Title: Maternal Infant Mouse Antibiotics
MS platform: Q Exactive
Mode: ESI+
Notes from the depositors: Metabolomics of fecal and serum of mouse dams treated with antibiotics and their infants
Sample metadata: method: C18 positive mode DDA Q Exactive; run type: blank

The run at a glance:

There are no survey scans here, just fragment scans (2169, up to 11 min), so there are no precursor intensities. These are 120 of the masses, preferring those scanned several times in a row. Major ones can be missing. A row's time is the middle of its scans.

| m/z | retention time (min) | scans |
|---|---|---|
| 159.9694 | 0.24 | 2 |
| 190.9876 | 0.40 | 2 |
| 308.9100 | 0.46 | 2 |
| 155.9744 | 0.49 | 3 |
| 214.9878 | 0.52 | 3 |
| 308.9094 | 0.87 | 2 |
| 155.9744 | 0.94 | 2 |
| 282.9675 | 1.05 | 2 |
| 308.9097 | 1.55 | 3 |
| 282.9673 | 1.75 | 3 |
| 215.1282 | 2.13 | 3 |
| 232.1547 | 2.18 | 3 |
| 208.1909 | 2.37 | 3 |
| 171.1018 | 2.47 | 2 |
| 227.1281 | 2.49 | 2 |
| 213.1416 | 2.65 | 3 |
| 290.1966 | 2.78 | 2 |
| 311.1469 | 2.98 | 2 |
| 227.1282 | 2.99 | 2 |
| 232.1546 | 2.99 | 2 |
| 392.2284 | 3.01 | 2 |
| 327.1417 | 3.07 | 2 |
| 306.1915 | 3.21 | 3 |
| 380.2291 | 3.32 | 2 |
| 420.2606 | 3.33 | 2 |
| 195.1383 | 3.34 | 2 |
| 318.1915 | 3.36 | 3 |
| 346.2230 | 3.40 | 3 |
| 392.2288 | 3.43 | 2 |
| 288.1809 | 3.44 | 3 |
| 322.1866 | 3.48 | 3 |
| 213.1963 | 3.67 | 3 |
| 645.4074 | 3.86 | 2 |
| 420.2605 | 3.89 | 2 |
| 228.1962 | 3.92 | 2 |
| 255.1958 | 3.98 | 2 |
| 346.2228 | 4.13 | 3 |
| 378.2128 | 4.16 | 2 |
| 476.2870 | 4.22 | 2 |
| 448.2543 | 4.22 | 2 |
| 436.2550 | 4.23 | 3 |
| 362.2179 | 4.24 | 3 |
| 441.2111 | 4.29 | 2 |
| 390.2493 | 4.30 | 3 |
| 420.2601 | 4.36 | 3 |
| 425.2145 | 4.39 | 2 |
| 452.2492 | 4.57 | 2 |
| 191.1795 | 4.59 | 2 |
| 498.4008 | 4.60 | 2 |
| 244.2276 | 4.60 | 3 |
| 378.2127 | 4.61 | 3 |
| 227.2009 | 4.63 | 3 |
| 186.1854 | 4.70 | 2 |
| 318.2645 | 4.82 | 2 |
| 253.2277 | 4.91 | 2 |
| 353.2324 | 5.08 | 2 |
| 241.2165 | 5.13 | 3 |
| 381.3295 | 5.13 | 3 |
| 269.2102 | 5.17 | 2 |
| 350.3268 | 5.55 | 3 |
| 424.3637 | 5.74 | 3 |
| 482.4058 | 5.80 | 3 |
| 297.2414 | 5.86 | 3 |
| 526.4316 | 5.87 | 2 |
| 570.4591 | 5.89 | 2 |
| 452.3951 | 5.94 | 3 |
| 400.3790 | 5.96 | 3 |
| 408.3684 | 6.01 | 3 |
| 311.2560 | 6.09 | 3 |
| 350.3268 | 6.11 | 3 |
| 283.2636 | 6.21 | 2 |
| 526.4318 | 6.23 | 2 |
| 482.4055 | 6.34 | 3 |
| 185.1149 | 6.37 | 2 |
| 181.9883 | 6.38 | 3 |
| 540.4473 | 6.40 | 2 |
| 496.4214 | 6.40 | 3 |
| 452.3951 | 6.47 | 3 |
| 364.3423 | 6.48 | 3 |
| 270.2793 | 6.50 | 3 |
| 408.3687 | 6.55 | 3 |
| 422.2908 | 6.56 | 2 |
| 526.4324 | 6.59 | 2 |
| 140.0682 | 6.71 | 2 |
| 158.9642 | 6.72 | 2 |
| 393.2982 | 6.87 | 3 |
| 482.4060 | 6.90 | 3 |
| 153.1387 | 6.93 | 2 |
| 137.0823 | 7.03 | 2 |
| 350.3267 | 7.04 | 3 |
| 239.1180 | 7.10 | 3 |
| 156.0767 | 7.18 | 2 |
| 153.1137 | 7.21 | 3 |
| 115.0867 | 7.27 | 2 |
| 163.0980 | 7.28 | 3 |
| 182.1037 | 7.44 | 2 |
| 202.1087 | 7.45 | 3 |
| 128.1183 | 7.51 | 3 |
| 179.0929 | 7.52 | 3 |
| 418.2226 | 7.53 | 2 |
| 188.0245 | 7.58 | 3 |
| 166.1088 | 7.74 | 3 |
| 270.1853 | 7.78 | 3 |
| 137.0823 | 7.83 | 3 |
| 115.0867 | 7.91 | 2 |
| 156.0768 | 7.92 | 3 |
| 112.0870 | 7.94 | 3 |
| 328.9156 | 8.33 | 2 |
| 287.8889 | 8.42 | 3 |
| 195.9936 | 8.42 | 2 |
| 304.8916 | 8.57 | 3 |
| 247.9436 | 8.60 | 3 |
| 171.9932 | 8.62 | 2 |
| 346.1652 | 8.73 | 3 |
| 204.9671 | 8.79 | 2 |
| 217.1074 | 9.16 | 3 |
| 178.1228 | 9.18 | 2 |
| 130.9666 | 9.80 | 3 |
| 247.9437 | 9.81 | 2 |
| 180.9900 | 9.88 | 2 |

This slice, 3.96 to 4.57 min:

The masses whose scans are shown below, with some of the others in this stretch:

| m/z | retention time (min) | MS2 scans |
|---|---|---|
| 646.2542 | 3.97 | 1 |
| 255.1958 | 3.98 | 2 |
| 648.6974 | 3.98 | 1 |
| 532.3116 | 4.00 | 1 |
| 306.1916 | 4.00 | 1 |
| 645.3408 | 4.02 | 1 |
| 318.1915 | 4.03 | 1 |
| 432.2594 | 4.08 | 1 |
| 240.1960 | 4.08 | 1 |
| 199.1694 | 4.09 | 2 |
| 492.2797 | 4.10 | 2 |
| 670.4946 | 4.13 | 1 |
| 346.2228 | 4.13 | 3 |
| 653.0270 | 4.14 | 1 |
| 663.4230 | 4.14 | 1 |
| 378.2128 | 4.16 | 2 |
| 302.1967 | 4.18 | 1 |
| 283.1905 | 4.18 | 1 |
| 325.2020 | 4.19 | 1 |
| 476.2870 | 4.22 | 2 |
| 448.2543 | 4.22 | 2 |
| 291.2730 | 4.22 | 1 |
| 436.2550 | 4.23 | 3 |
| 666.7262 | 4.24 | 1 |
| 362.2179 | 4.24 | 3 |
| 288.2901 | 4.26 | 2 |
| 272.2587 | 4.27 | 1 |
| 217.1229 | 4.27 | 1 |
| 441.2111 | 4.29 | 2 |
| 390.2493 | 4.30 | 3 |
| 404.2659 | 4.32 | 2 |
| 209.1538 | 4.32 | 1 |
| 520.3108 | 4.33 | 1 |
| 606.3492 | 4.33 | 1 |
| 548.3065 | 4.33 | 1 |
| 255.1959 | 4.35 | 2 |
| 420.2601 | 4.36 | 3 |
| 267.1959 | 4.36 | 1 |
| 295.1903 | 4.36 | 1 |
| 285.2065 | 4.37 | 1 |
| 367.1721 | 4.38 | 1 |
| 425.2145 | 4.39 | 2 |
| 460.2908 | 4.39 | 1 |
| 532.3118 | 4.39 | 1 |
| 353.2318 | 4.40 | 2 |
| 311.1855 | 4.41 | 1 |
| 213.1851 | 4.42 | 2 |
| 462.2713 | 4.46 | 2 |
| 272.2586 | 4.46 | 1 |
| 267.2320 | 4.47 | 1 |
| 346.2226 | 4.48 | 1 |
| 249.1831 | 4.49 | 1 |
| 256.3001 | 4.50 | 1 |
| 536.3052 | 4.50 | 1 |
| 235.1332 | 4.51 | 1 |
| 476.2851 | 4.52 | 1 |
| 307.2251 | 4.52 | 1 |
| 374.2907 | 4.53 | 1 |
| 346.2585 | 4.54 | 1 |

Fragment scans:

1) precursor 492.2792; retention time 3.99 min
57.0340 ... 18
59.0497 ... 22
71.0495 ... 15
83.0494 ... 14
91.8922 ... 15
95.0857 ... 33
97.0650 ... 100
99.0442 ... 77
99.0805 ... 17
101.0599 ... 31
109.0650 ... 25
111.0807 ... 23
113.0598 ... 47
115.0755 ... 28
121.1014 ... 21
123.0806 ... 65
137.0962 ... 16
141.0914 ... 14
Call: Low-mass fragments fit 141.0914 C8H13O2+, 137.0962 C9H13O+, 121.1014 C9H13+, 115.0755 C6H11O2+, 113.0598 C6H9O2+, 111.0807 C7H11O+, 109.0650 C7H9O+, 101.0599 C5H9O2+, 99.0805 C6H11O+, 99.0442 C5H7O2+, 97.0650 C6H9O+, 95.0857 C7H11+, 83.0494 C5H7O+, 71.0495 C4H7O+, 59.0497 C3H7O+, 57.0340 C3H5O+. Ranked ion formulas (unconfirmed): C27H42NO5S+, score 0.43. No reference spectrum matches.

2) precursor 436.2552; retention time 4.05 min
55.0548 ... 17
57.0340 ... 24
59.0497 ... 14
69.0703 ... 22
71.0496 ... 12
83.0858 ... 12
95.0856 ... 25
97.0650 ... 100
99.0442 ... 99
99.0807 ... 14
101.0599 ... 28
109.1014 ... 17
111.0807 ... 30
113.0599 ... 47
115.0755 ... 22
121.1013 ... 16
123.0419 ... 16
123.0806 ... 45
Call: C20H38NO9+; most likely C20H34O9 as [M+NH4]+. No structure assigned.
Peaks:
- 121.1013: C9H13+
- 115.0755: C6H11O2+
- 113.0599: C6H9O2+
- 111.0807: C7H11O+
- 109.1014: C8H13+
- 101.0599: C5H9O2+
- 99.0807: C6H11O+
- 99.0442: C5H7O2+
- 97.0650: C6H9O+
- 95.0856: C7H11+
- 83.0858: C6H11+
- 71.0496: C4H7O+
- 69.0703: C5H9+
- 59.0497: C3H7O+
- 57.0340: C3H5O+
- 55.0548: C4H7+

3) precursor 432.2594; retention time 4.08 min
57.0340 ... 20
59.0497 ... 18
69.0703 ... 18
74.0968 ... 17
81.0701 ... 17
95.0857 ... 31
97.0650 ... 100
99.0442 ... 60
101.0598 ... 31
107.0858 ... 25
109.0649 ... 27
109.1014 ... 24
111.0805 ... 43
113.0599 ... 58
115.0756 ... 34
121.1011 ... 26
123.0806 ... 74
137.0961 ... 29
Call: C21H38NO8+; most likely C21H34O8 as [M+NH4]+. No structure assigned.
Peaks:
- 137.0961: C9H13O+
- 121.1011: C9H13+
- 115.0756: C6H11O2+
- 113.0599: C6H9O2+
- 111.0805: C7H11O+
- 109.1014: C8H13+
- 109.0649: C7H9O+
- 107.0858: C8H11+
- 101.0598: C5H9O2+
- 99.0442: C5H7O2+
- 97.0650: C6H9O+
- 95.0857: C7H11+
- 81.0701: C6H9+
- 69.0703: C5H9+
- 59.0497: C3H7O+
- 57.0340: C3H5O+

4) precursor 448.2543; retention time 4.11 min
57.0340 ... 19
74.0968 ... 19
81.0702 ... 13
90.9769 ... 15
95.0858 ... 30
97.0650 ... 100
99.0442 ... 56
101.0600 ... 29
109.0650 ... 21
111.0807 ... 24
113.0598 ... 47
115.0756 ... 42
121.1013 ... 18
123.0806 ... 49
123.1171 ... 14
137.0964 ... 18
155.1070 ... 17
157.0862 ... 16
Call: Ranked ion formulas (unconfirmed): C21H38NO9+, score 0.82. Under C21H38NO9+: assigned ions: 157.0862 C8H13O3+, 155.1070 C9H15O2+, 137.0964 C9H13O+, 123.1171 C9H15+, 121.1013 C9H13+, 115.0756 C6H11O2+, 113.0598 C6H9O2+, 111.0807 C7H11O+, 109.0650 C7H9O+, 101.0600 C5H9O2+, 99.0442 C5H7O2+, 97.0650 C6H9O+, 95.0858 C7H11+, 81.0702 C6H9+, 57.0340 C3H5O+. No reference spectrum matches.

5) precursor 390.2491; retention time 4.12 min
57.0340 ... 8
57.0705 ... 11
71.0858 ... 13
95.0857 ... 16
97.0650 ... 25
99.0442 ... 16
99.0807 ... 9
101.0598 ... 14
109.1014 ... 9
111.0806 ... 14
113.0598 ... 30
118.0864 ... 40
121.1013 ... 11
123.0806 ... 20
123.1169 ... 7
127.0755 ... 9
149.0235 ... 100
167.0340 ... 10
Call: Best ion formula, uncertain: C19H36NO7+. This spectrum alone may not be enough to confirm it.
Peaks:
- 167.0340: C8H7O4+
- 149.0235: C8H5O3+
- 127.0755: C7H11O2+
- 123.1169: C9H15+
- 121.1013: C9H13+
- 118.0864: C5H12NO2+
- 113.0598: C6H9O2+
- 111.0806: C7H11O+
- 109.1014: C8H13+
- 101.0598: C5H9O2+
- 99.0807: C6H11O+
- 99.0442: C5H7O2+
- 97.0650: C6H9O+
- 95.0857: C7H11+
- 71.0858: C5H11+
- 57.0705: C4H9+
- 57.0340: C3H5O+

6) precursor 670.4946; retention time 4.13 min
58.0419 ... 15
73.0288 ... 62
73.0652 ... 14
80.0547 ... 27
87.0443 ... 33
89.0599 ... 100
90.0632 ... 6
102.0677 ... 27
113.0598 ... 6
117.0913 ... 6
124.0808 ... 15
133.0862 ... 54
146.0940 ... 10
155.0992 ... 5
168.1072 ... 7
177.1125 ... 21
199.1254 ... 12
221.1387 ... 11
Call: Low-mass fragments fit 133.0862 C6H13O3+, 117.0913 C6H13O2+, 113.0598 C6H9O2+, 89.0599 C4H9O2+, 87.0443 C4H7O2+, 73.0652 C4H9O+, 73.0288 C3H5O2+. Often a marker: 133.0862 (polyethylene glycol unit), 89.0599 (polyethylene glycol unit); isomers are possible. Ranked ion formulas (unconfirmed): C34H74NO7P2+, score 0.09. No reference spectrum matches.

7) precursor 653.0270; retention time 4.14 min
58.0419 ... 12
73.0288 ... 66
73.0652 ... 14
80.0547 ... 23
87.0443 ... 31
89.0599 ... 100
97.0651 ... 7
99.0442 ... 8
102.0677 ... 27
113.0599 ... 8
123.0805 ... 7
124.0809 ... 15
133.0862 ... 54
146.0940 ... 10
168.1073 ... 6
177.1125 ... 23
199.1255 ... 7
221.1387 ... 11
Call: Low-mass fragments fit 133.0862 C6H13O3+, 113.0599 C6H9O2+, 99.0442 C5H7O2+, 97.0651 C6H9O+, 89.0599 C4H9O2+, 87.0443 C4H7O2+, 73.0652 C4H9O+, 73.0288 C3H5O2+. Often a marker: 133.0862 (polyethylene glycol unit), 89.0599 (polyethylene glycol unit); isomers are possible. No confident formula. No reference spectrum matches.

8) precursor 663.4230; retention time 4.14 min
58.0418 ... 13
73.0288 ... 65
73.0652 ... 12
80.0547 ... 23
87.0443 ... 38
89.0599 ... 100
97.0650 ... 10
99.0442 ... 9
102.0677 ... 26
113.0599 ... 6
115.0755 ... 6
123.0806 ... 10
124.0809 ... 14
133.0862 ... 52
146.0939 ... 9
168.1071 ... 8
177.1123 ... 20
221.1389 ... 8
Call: Low-mass fragments fit 133.0862 C6H13O3+, 115.0755 C6H11O2+, 113.0599 C6H9O2+, 99.0442 C5H7O2+, 97.0650 C6H9O+, 89.0599 C4H9O2+, 87.0443 C4H7O2+, 73.0652 C4H9O+, 73.0288 C3H5O2+. Often a marker: 133.0862 (polyethylene glycol unit), 89.0599 (polyethylene glycol unit); isomers are possible. No confident formula. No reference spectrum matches.

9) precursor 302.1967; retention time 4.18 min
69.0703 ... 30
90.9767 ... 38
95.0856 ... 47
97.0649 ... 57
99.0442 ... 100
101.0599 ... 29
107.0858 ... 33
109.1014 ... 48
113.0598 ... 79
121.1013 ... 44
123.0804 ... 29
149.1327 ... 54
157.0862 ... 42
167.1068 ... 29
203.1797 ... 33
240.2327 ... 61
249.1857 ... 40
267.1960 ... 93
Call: C15H28NO5+; most likely C15H24O5 as [M+NH4]+. No structure assigned.
Peaks:
- 167.1068: C10H15O2+
- 157.0862: C8H13O3+
- 149.1327: C11H17+
- 121.1013: C9H13+
- 113.0598: C6H9O2+
- 109.1014: C8H13+
- 107.0858: C8H11+
- 101.0599: C5H9O2+
- 99.0442: C5H7O2+
- 97.0649: C6H9O+
- 95.0856: C7H11+
- 69.0703: C5H9+

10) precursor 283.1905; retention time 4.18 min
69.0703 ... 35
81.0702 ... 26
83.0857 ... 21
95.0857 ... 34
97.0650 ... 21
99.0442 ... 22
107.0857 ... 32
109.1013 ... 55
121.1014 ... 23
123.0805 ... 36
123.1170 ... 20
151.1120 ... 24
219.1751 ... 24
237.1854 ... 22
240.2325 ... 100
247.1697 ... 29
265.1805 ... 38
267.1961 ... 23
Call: C16H27O4+; most likely C16H26O4 as [M+H]+. No structure assigned.
Peaks:
- 265.1805: C16H25O3+ (loss of H2O)
- 247.1697: C16H23O2+ (loss of 2 H2O)
- 237.1854: C15H25O2+ (loss of CH2O2)
- 219.1751: C15H23O+ (loss of CH2O2 + H2O)
- 151.1120: C10H15O+
- 123.1170: C9H15+
- 121.1014: C9H13+
- 109.1013: C8H13+
- 107.0857: C8H11+
- 99.0442: C5H7O2+
- 97.0650: C6H9O+
- 95.0857: C7H11+
- 83.0857: C6H11+
- 81.0702: C6H9+
- 69.0703: C5H9+

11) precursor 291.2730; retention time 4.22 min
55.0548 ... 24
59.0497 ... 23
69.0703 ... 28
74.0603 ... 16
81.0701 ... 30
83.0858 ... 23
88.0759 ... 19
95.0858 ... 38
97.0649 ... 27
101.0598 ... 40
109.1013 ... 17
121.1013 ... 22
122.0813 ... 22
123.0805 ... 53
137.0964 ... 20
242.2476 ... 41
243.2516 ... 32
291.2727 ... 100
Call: Low-mass fragments fit 88.0759 C4H10NO+, 83.0858 C6H11+, 81.0701 C6H9+, 74.0603 C3H8NO+, 69.0703 C5H9+, 59.0497 C3H7O+, 55.0548 C4H7+. No confident formula. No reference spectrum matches.

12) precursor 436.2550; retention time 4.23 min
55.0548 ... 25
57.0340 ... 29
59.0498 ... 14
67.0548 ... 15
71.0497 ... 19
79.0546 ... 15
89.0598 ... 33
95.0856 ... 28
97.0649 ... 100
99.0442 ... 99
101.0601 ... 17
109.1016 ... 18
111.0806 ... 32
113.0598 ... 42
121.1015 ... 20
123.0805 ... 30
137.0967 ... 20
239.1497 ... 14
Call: C20H38NO9+; most likely C20H34O9 as [M+NH4]+. No structure assigned.
Peaks:
- 239.1497: C10H23O6+
- 137.0967: C9H13O+
- 121.1015: C9H13+
- 113.0598: C6H9O2+
- 111.0806: C7H11O+
- 109.1016: C8H13+
- 101.0601: C5H9O2+
- 99.0442: C5H7O2+
- 97.0649: C6H9O+
- 95.0856: C7H11+
- 89.0598: C4H9O2+
- 79.0546: C6H7+
- 71.0497: C4H7O+
- 67.0548: C5H7+
- 59.0498: C3H7O+
- 57.0340: C3H5O+
- 55.0548: C4H7+

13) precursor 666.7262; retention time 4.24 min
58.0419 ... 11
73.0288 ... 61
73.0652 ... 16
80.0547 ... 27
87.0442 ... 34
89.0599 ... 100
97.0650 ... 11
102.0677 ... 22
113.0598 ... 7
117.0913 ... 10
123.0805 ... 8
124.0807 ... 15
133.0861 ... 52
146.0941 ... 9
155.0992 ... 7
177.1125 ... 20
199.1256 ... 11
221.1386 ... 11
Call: Low-mass fragments fit 133.0861 C6H13O3+, 117.0913 C6H13O2+, 113.0598 C6H9O2+, 97.0650 C6H9O+, 89.0599 C4H9O2+, 87.0442 C4H7O2+, 73.0652 C4H9O+, 73.0288 C3H5O2+. Often a marker: 133.0861 (polyethylene glycol unit), 89.0599 (polyethylene glycol unit); isomers are possible. No confident formula. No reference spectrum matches.

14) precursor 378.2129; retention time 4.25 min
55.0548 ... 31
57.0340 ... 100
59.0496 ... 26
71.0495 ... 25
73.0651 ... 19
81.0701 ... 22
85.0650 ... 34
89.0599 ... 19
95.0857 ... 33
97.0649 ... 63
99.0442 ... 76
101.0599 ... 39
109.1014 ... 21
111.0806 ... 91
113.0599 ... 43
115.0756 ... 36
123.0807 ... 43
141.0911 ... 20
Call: Composition C17H32NO8+; not identified further.
Structure candidates for C17H28O8 [M+NH4]+, most likely first:
- 0.23 C(OCC(COCC1CO1)(COCC1CO1)COCC1CO1)C1CO1
- 0.77 not listed
Peaks:
- 141.0911: C8H13O2+
- 115.0756: C6H11O2+
- 113.0599: C6H9O2+
- 111.0806: C7H11O+
- 109.1014: C8H13+
- 101.0599: C5H9O2+
- 99.0442: C5H7O2+
- 97.0649: C6H9O+
- 95.0857: C7H11+
- 89.0599: C4H9O2+
- 85.0650: C5H9O+
- 81.0701: C6H9+
- 73.0651: C4H9O+
- 71.0495: C4H7O+
- 59.0496: C3H7O+
- 57.0340: C3H5O+
- 55.0548: C4H7+

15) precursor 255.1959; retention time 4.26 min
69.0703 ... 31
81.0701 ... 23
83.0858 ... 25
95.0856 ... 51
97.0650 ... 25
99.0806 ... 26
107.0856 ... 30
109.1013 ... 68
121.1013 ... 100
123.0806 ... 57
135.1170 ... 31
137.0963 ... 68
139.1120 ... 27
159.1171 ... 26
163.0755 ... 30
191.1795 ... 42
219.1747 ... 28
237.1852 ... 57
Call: Composition C15H27O3+; not identified further.
Peaks:
- 237.1852: C15H25O2+ (loss of H2O)
- 219.1747: C15H23O+ (loss of 2 H2O)
- 191.1795: C14H23+ (loss of CH2O2 + H2O)
- 159.1171: C12H15+
- 139.1120: C9H15O+
- 137.0963: C9H13O+
- 135.1170: C10H15+
- 121.1013: C9H13+
- 109.1013: C8H13+
- 107.0856: C8H11+
- 99.0806: C6H11O+
- 97.0650: C6H9O+
- 95.0856: C7H11+
- 83.0858: C6H11+
- 81.0701: C6H9+
- 69.0703: C5H9+

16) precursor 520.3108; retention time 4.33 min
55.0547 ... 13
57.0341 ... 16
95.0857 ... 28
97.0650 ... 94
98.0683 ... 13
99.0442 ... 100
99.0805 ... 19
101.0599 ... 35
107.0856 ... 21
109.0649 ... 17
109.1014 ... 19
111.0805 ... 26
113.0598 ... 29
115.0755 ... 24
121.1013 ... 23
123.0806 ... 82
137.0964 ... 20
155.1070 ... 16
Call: Low-mass fragments fit 155.1070 C9H15O2+, 137.0964 C9H13O+, 121.1013 C9H13+, 115.0755 C6H11O2+, 113.0598 C6H9O2+, 111.0805 C7H11O+, 109.1014 C8H13+, 109.0649 C7H9O+, 107.0856 C8H11+, 101.0599 C5H9O2+, 99.0805 C6H11O+, 99.0442 C5H7O2+, 97.0650 C6H9O+, 95.0857 C7H11+, 57.0341 C3H5O+, 55.0547 C4H7+. Ranked ion formulas (unconfirmed): C25H46NO10+, score 0.23. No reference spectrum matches.

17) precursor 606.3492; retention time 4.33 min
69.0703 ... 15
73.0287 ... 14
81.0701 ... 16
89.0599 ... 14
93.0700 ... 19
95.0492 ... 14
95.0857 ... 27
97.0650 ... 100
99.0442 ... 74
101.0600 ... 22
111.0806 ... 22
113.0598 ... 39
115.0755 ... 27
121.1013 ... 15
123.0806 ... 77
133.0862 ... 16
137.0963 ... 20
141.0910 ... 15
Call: Best ion formula, uncertain: C29H52NO12+.
Peaks:
- 141.0910: C8H13O2+
- 137.0963: C9H13O+
- 133.0862: C6H13O3+
- 121.1013: C9H13+
- 115.0755: C6H11O2+
- 113.0598: C6H9O2+
- 111.0806: C7H11O+
- 101.0600: C5H9O2+
- 99.0442: C5H7O2+
- 97.0650: C6H9O+
- 95.0857: C7H11+
- 95.0492: C6H7O+
- 93.0700: C7H9+
- 89.0599: C4H9O2+
- 81.0701: C6H9+
- 73.0287: C3H5O2+
- 69.0703: C5H9+

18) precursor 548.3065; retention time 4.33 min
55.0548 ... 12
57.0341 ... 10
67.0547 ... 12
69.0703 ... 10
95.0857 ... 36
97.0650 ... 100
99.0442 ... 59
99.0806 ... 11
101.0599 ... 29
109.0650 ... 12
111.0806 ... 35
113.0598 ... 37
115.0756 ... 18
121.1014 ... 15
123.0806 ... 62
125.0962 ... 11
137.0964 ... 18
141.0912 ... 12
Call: Ranked ion formulas (unconfirmed): C26H46NO11+, score 0.78. Under C26H46NO11+: fragment formulas: 141.0912 C8H13O2+, 137.0964 C9H13O+, 125.0962 C8H13O+, 121.1014 C9H13+, 115.0756 C6H11O2+, 113.0598 C6H9O2+, 111.0806 C7H11O+, 109.0650 C7H9O+, 101.0599 C5H9O2+, 99.0806 C6H11O+, 99.0442 C5H7O2+, 97.0650 C6H9O+, 95.0857 C7H11+, 69.0703 C5H9+, 67.0547 C5H7+, 57.0341 C3H5O+, 55.0548 C4H7+. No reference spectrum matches.

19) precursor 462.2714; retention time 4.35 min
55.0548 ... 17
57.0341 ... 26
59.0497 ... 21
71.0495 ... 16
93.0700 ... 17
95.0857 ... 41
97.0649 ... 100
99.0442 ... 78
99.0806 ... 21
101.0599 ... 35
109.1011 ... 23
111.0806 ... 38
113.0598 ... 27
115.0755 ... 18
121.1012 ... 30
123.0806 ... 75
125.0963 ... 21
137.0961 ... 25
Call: Low-mass fragments fit 137.0961 C9H13O+, 125.0963 C8H13O+, 121.1012 C9H13+, 115.0755 C6H11O2+, 113.0598 C6H9O2+, 111.0806 C7H11O+, 109.1011 C8H13+, 101.0599 C5H9O2+, 99.0806 C6H11O+, 99.0442 C5H7O2+, 97.0649 C6H9O+, 95.0857 C7H11+, 93.0700 C7H9+, 71.0495 C4H7O+, 59.0497 C3H7O+, 57.0341 C3H5O+, 55.0548 C4H7+. Ranked ion formulas (unconfirmed): C22H40NO9+, score 0.33. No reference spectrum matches. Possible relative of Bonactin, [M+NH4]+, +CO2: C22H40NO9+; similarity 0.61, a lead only.

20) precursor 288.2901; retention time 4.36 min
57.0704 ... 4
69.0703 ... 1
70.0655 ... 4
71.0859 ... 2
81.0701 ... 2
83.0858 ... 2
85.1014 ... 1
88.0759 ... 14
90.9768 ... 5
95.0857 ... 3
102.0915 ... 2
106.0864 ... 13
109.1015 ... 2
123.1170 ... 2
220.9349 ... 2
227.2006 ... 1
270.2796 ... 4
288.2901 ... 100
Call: Composition C17H38NO2+; not identified further.
Peaks:
- 288.2901: precursor
- 270.2796: C17H36NO+ (loss of H2O)
- 123.1170: C9H15+
- 109.1015: C8H13+
- 95.0857: C7H11+
- 85.1014: C6H13+
- 83.0858: C6H11+
- 81.0701: C6H9+
- 71.0859: C5H11+
- 69.0703: C5H9+
- 57.0704: C4H9+

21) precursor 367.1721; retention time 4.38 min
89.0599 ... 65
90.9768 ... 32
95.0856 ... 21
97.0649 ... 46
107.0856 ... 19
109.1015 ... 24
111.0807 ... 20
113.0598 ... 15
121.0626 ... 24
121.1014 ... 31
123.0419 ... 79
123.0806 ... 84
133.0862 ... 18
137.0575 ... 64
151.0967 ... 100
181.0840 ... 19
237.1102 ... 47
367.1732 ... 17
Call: C17H28NaO7+; most likely C17H28O7 as [M+Na]+. No structure assigned.
Peaks:
- 367.1732: precursor
- 237.1102: C11H18NaO4+
- 181.0840: C8H14NaO3+
- 151.0967: C6H15O4+
- 137.0575: C6H10NaO2+
- 133.0862: C6H13O3+
- 123.0419: C5H8NaO2+
- 121.1014: C9H13+
- 121.0626: C6H10NaO+
- 113.0598: C6H9O2+
- 111.0807: C7H11O+
- 109.1015: C8H13+
- 107.0856: C8H11+
- 97.0649: C6H9O+
- 95.0856: C7H11+
- 89.0599: C4H9O2+

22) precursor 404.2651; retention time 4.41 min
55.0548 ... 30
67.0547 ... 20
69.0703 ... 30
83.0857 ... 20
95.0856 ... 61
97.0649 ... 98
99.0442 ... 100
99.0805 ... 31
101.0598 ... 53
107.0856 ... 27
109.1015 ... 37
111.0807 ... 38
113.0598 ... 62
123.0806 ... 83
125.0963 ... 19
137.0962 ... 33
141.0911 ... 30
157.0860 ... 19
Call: C20H38NO7+; most likely C20H34O7 as [M+NH4]+. No structure assigned.
Peaks:
- 157.0860: C8H13O3+
- 141.0911: C8H13O2+
- 137.0962: C9H13O+
- 125.0963: C8H13O+
- 113.0598: C6H9O2+
- 111.0807: C7H11O+
- 109.1015: C8H13+
- 107.0856: C8H11+
- 101.0598: C5H9O2+
- 99.0805: C6H11O+
- 99.0442: C5H7O2+
- 97.0649: C6H9O+
- 95.0856: C7H11+
- 83.0857: C6H11+
- 69.0703: C5H9+
- 67.0547: C5H7+
- 55.0548: C4H7+

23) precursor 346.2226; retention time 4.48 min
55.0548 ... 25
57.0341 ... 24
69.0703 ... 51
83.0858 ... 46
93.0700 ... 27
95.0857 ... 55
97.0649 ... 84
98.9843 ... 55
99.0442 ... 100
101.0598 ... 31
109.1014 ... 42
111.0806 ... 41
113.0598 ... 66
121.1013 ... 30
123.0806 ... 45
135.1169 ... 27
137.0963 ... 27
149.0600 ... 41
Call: C17H32NO6+; most likely C17H28O6 as [M+NH4]+. No structure assigned.
Peaks:
- 149.0600: C9H9O2+
- 137.0963: C9H13O+
- 135.1169: C10H15+
- 121.1013: C9H13+
- 113.0598: C6H9O2+
- 111.0806: C7H11O+
- 109.1014: C8H13+
- 101.0598: C5H9O2+
- 99.0442: C5H7O2+
- 97.0649: C6H9O+
- 95.0857: C7H11+
- 93.0700: C7H9+
- 83.0858: C6H11+
- 69.0703: C5H9+
- 57.0341: C3H5O+
- 55.0548: C4H7+

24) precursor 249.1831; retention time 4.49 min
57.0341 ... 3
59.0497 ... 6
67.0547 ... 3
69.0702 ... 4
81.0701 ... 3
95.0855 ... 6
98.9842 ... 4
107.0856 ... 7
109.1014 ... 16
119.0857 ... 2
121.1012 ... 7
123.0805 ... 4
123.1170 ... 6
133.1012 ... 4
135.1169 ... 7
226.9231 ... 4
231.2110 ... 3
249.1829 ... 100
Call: Low-mass fragments fit 135.1169 C10H15+, 133.1012 C10H13+, 123.1170 C9H15+, 121.1012 C9H13+, 119.0857 C9H11+, 109.1014 C8H13+, 107.0856 C8H11+, 95.0855 C7H11+, 81.0701 C6H9+, 69.0702 C5H9+, 67.0547 C5H7+, 59.0497 C3H7O+, 57.0341 C3H5O+. No confident formula. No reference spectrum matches.

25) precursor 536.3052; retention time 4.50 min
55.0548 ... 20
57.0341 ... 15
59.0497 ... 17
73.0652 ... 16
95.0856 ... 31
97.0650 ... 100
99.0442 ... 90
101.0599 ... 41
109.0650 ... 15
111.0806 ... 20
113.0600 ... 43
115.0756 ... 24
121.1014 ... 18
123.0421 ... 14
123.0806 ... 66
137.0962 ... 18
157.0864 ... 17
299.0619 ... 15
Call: Ranked ion formulas (unconfirmed): C29H46NO6S+, score 0.73; C25H46NO11+, score 0.16. Under C29H46NO6S+: assigned ions: 157.0864 C8H13O3+, 137.0962 C9H13O+, 121.1014 C9H13+, 115.0756 C6H11O2+, 113.0600 C6H9O2+, 111.0806 C7H11O+, 109.0650 C7H9O+, 101.0599 C5H9O2+, 99.0442 C5H7O2+, 97.0650 C6H9O+, 95.0856 C7H11+, 73.0652 C4H9O+, 59.0497 C3H7O+, 57.0341 C3H5O+, 55.0548 C4H7+. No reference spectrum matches.

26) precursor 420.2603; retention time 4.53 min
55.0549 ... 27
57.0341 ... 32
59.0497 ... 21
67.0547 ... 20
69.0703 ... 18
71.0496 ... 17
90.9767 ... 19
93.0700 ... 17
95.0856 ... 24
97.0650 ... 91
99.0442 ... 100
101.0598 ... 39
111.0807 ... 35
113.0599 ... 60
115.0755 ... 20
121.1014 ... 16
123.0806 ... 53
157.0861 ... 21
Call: C20H38NO8+; most likely C20H34O8 as [M+NH4]+. No structure assigned.
Peaks:
- 157.0861: C8H13O3+
- 121.1014: C9H13+
- 115.0755: C6H11O2+
- 113.0599: C6H9O2+
- 111.0807: C7H11O+
- 101.0598: C5H9O2+
- 99.0442: C5H7O2+
- 97.0650: C6H9O+
- 95.0856: C7H11+
- 93.0700: C7H9+
- 71.0496: C4H7O+
- 69.0703: C5H9+
- 67.0547: C5H7+
- 59.0497: C3H7O+
- 57.0341: C3H5O+
- 55.0549: C4H7+

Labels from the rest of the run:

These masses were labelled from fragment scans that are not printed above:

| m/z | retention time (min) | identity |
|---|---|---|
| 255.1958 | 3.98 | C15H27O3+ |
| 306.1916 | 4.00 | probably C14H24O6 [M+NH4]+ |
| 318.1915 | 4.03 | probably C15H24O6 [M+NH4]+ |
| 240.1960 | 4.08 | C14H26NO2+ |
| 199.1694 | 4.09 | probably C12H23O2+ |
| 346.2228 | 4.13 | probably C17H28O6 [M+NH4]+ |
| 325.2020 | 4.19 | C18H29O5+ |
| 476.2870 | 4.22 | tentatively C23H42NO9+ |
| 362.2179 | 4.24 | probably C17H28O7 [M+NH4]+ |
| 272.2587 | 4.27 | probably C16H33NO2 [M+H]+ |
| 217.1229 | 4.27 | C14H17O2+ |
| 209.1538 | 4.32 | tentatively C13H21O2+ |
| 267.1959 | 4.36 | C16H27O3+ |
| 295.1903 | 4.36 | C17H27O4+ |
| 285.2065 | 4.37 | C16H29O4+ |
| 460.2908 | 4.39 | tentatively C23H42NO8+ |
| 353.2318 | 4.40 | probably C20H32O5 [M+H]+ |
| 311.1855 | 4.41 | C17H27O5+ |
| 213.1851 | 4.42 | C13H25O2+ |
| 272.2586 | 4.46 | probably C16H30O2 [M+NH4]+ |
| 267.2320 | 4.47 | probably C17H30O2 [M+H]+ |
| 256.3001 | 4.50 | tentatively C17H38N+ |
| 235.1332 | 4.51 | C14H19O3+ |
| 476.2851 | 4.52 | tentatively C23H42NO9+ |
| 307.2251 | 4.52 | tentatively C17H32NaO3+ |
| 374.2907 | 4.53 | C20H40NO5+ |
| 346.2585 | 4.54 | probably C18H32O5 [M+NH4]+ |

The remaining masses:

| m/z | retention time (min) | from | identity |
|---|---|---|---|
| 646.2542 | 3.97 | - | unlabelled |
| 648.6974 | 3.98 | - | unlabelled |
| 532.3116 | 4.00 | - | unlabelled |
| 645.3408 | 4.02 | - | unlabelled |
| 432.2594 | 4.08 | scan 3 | probably C21H34O8 [M+NH4]+ |
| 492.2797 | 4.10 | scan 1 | unlabelled |
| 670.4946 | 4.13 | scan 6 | unlabelled |
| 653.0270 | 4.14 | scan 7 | unlabelled |
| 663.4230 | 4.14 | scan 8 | unlabelled |
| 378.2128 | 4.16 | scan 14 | C17H32NO8+ |
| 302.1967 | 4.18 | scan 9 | probably C15H24O5 [M+NH4]+ |
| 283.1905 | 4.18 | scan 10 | probably C16H26O4 [M+H]+ |
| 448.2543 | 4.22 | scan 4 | unlabelled |
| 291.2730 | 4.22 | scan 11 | unlabelled |
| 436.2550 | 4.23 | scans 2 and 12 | probably C20H34O9 [M+NH4]+ |
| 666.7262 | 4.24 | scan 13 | unlabelled |
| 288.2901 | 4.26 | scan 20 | C17H38NO2+ |
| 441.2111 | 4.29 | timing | probably [M+Na]+ of the molecule that gives 436.2550 (C20H34O9) |
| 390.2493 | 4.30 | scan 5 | tentatively C19H36NO7+ |
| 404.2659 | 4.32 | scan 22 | probably C20H34O7 [M+NH4]+ |
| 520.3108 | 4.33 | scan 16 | unlabelled |
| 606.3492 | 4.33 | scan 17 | tentatively C29H52NO12+ |
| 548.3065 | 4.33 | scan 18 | unlabelled |
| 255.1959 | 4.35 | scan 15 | C15H27O3+ |
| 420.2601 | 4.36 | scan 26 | probably C20H34O8 [M+NH4]+ |
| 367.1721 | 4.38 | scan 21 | probably C17H28O7 [M+Na]+ |
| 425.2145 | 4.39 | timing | probably [M+Na]+ of the molecule that gives 420.2601 (C20H34O8) |
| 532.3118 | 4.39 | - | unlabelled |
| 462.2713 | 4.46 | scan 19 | unlabelled |
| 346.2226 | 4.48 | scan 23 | probably C17H28O6 [M+NH4]+ |
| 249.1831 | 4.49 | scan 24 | unlabelled |
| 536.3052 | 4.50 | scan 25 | unlabelled |

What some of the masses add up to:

- At 4.23 min, 2 masses probably come from one molecule, C20H34O9: 436.2550 [M+NH4]+ and 441.2111 [M+Na]+.
- At 4.36 min, 2 masses probably come from one molecule, C20H34O8: 420.2601 [M+NH4]+ and 425.2145 [M+Na]+.